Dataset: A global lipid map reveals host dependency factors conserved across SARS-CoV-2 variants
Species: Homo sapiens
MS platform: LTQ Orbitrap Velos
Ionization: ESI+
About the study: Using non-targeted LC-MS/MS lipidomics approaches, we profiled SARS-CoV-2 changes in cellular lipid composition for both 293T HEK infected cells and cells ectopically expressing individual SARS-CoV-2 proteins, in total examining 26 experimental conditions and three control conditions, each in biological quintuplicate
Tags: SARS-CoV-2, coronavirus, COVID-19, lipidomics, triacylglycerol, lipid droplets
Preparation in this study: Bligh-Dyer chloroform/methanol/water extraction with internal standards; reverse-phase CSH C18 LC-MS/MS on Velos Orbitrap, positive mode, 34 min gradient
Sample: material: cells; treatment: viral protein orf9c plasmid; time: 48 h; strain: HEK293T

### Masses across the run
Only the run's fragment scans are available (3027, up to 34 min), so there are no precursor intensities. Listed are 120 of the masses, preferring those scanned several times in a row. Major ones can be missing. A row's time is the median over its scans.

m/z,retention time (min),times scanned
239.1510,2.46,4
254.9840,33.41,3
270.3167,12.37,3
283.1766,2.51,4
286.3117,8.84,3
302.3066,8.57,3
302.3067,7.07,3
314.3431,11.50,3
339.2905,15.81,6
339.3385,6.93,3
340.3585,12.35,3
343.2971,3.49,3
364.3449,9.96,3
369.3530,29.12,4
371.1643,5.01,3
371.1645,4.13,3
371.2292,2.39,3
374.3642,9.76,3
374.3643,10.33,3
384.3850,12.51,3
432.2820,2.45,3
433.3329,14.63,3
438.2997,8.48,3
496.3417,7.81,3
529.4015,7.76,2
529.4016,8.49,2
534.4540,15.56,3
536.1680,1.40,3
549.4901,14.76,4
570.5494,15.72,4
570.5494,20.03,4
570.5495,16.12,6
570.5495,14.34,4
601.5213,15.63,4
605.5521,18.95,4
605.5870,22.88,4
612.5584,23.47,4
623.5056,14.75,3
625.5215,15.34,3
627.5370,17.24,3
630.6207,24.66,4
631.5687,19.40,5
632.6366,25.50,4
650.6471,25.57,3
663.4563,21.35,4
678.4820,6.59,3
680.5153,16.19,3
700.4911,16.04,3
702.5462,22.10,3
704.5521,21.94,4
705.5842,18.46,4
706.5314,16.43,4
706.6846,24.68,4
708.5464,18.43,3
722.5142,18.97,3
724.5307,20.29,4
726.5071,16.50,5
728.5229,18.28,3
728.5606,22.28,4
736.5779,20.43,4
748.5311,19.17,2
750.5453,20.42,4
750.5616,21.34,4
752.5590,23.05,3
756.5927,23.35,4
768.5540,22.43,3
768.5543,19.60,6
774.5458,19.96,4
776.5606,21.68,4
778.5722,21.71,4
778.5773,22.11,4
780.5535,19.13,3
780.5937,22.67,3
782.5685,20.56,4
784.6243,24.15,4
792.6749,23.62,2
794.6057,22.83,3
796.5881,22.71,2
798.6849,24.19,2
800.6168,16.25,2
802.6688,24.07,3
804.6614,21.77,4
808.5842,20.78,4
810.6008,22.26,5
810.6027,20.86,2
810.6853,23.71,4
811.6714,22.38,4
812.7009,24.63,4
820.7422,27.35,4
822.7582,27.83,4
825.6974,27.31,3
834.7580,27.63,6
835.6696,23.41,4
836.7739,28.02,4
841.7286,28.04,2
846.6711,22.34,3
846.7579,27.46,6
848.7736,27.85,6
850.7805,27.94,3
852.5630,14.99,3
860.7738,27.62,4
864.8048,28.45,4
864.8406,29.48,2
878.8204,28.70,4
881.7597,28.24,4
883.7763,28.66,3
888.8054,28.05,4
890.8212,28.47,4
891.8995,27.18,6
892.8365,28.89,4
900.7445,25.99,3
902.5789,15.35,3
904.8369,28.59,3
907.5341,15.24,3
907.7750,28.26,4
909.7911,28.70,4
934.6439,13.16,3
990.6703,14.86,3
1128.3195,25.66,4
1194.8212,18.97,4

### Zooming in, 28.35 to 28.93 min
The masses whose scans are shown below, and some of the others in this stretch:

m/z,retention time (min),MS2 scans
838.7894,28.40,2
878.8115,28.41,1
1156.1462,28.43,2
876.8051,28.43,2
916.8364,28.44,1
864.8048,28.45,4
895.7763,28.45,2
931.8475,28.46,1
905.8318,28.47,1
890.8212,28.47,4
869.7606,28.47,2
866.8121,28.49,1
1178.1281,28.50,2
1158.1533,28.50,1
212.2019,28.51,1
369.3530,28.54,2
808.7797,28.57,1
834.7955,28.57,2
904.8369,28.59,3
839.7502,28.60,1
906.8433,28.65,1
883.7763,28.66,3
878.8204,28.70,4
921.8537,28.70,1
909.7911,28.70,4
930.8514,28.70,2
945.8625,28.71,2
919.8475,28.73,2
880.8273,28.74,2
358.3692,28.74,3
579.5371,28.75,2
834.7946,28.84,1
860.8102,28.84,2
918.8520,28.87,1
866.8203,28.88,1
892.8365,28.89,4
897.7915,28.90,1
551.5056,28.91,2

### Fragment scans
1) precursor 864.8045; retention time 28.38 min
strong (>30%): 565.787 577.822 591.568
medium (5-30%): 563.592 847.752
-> Ion formula probably C54H106NO6+. Some main peaks are unassigned, so the spectrum may be mixed.

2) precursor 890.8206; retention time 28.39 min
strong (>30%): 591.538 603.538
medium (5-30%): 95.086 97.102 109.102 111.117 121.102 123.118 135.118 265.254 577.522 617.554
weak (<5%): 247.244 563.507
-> [M+NH4]+ of TG 53:2, C56H104O6 (rule-based lipid annotation).
Peaks: 95.086 C7H11+ | 97.102 C7H13+ | 109.102 C8H13+ | 111.117 C8H15+ | 121.102 C9H13+ | 123.118 C9H15+ | 135.118 C10H15+ | 247.244 C18H31+ | 265.254 C18H33O+ | 563.507 C36H67O4+ | 577.522 C37H69O4+ | 591.538 C38H71O4+ | 603.538 C39H71O4+ | 617.554 C40H73O4+

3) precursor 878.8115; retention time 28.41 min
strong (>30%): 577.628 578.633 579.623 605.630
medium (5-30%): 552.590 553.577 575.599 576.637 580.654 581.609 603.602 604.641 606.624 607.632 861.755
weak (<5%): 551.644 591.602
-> Ion formula probably C55H106NO6+. What was isolated is the M+2 isotope of that ion.

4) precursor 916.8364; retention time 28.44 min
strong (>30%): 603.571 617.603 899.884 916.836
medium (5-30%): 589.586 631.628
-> Ion formula probably C58H110NO6+.

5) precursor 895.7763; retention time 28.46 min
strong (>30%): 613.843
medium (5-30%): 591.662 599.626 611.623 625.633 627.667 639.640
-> Appears at about the same time as scan 2, and together they fit one molecule, C56H104O6, as [M+NH4]+ there and [M+Na]+ here. So this ion is probably C56H104NaO6+.

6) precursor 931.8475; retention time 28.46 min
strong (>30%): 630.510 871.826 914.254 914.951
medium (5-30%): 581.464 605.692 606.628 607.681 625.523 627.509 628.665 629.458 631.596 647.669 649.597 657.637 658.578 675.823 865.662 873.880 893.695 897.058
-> Ion formula probably C58H111N2O6+. This ion alone may not settle the call.

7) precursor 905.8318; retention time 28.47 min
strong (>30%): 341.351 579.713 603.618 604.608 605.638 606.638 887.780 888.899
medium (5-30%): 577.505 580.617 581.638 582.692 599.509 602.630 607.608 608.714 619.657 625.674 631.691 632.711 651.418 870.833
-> Ion formula probably C56H109N2O6+. This ion alone may not settle the call.

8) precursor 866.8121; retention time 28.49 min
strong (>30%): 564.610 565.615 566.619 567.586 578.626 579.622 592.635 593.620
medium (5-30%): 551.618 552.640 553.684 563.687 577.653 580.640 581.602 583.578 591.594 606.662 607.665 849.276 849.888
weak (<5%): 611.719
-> Ion formula probably C54H106NO6+. What was isolated is the M+2 isotope of that ion.

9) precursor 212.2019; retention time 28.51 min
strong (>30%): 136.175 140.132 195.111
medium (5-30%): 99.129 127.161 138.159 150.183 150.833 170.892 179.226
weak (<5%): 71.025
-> Ion formula probably C13H26NO+. A better scan would help confirm this. Some main peaks are unassigned, so the spectrum may be mixed.

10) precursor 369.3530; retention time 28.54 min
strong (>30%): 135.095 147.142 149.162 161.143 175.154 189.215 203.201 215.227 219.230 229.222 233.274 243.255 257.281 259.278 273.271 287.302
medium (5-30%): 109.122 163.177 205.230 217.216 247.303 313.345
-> Composition C27H45+; not identified further. A better scan would help confirm this. Some main peaks are unassigned, so the spectrum may be mixed.

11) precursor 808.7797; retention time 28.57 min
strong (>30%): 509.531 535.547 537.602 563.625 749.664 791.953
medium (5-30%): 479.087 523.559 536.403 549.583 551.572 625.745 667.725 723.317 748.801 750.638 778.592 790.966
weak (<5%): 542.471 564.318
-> Ion formula probably C51H102NO5+. A better scan would help confirm this.

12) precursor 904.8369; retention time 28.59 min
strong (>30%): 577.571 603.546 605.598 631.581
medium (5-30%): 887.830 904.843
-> Ion formula probably C57H110NO6+.

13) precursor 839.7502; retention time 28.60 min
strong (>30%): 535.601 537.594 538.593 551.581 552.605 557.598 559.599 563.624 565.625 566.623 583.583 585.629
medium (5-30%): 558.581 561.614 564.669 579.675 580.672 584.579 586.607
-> Ion formula probably C53H100NaO5+. This ion alone may not settle the call.

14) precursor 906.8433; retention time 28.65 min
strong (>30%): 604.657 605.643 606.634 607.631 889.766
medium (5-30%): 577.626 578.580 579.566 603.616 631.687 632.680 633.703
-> Composition C57H110NO6+; not identified further. What was isolated is the M+2 isotope of that ion.

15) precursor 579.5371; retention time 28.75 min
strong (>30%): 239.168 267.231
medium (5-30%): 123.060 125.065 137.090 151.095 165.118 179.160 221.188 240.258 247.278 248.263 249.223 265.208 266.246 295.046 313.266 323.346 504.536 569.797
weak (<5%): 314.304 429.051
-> Composition C37H71O4+; not identified further. A better scan would help confirm this. Some main peaks are unassigned, so the spectrum may be mixed.

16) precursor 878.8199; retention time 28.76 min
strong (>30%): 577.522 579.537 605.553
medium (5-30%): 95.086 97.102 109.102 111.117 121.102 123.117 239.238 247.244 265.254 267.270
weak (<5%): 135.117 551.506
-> Lipid: TG 52:1 (C55H104O6, [M+NH4]+). Sum composition; the individual chains are not resolved.
Peaks: 95.086 C7H11+ | 97.102 C7H13+ | 109.102 C8H13+ | 111.117 C8H15+ | 121.102 C9H13+ | 123.117 C9H15+ | 135.117 C10H15+ | 239.238 C16H31O+ | 247.244 C18H31+ | 265.254 C18H33O+ | 267.270 C18H35O+ | 551.506 C35H67O4+ | 577.522 C37H69O4+ | 579.537 C37H71O4+ | 605.553 C39H73O4+

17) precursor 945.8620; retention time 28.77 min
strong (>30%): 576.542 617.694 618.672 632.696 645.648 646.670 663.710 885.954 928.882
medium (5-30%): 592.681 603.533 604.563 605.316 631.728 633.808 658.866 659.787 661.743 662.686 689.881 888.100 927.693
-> Ion formula probably C59H113N2O6+. This ion alone may not settle the call.

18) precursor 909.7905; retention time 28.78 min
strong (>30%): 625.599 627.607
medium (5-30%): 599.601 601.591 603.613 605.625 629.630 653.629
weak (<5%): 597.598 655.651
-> Ion C57H106NaO6+, likely [M+Na]+ of C57H106O6; structure open. Estimated probability 0.92. Likely class: Glycerolipids. A better scan would help confirm this.
Peaks: 599.601 C38H79O4+ | 601.591 C39H78NaO2+ | 605.625 C41H81O2+ | 627.607 C41H80NaO2+

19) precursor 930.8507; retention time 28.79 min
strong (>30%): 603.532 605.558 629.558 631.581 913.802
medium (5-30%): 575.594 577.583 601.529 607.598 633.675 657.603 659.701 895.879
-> Composition C59H112NO6+; not identified further.

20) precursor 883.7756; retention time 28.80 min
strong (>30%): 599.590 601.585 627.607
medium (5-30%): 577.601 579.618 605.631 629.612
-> Comes out with scan 16, and the two masses fit one molecule, C55H104O6, as [M+NH4]+ there and [M+Na]+ here. So this ion is probably C55H104NaO6+.

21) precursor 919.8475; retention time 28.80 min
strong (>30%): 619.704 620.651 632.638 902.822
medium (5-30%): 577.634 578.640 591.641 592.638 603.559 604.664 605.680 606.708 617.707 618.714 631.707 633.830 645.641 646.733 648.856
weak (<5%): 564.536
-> Ion formula probably C57H111N2O6+. This ion alone may not settle the call. Estimated probability 0.61.
Peaks: 564.536 C36H70NO3+ | 603.559 C36H75O6+ | 632.638 C42H82NO2+ | 902.822 C57H108NO6+ (loss of NH3)

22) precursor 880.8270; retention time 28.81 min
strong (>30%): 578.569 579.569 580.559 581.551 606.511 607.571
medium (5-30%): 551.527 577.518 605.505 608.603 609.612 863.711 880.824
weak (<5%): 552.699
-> Ion formula probably C55H108NO6+. What was isolated is the M+2 isotope of that ion.

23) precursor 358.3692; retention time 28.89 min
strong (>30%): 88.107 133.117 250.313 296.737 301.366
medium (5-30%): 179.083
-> Ion formula probably C22H48NO2+. Some main peaks are unassigned, so the spectrum may be mixed.

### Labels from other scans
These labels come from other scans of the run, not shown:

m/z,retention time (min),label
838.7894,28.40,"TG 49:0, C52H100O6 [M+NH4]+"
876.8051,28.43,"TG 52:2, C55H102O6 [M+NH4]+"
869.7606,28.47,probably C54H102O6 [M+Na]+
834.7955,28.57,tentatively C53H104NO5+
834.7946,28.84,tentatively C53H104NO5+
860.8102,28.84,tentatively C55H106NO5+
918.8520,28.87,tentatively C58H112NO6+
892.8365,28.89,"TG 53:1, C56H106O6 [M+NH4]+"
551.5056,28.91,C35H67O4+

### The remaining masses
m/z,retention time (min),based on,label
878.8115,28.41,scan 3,perhaps an isotope peak of C55H106NO6+
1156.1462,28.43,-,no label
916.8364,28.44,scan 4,tentatively C58H110NO6+
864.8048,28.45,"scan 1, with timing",probably [M+NH4]+ of the molecule that gives 869.7606 (C54H102O6)
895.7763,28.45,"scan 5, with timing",probably [M+Na]+ of the molecule that gives 890.8212 (TG 53:2)
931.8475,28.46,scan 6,tentatively C58H111N2O6+
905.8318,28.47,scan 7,tentatively C56H109N2O6+
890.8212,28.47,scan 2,"TG 53:2, C56H104O6 [M+NH4]+"
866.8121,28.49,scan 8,perhaps an isotope peak of C54H106NO6+
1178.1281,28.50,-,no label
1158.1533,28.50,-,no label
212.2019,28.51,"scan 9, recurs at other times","tentatively C13H26NO+ (the spectrum may be mixed) (perhaps background, or a peak's tail)"
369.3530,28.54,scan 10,probably C27H45+ (the spectrum may be mixed)
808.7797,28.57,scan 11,tentatively C51H102NO5+
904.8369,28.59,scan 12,tentatively C57H110NO6+
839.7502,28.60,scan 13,tentatively C53H100NaO5+
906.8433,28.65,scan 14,perhaps an isotope peak of C57H110NO6+
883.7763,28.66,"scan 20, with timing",probably [M+Na]+ of the molecule that gives 878.8204 (TG 52:1)
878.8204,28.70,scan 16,"TG 52:1, C55H104O6 [M+NH4]+"
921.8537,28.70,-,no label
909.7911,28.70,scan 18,probably C57H106O6 [M+Na]+
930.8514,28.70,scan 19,probably C59H112NO6+
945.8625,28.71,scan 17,tentatively C59H113N2O6+
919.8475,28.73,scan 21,tentatively C57H111N2O6+
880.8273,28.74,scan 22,perhaps an isotope peak of C55H108NO6+
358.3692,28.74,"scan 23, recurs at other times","tentatively C22H48NO2+ (the spectrum may be mixed) (perhaps background, or a peak's tail)"
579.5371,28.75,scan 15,probably C37H71O4+ (the spectrum may be mixed)
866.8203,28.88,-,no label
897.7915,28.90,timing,probably [M+Na]+ of the molecule that gives 892.8365 (TG 53:1)

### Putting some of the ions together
- At 28.47 min, 2 masses probably come from one molecule, TG 53:2 (C56H104O6): 890.8212 [M+NH4]+ and 895.7763 [M+Na]+.
- At 28.47 min, 2 masses probably come from one molecule, C54H102O6: 869.7606 [M+Na]+ and 864.8048 [M+NH4]+.
- At 28.70 min, 2 masses probably come from one molecule, TG 52:1 (C55H104O6): 878.8204 [M+NH4]+ and 883.7763 [M+Na]+.
- At 28.89 min, 2 masses probably come from one molecule, TG 53:1 (C56H106O6): 892.8365 [M+NH4]+ and 897.7915 [M+Na]+.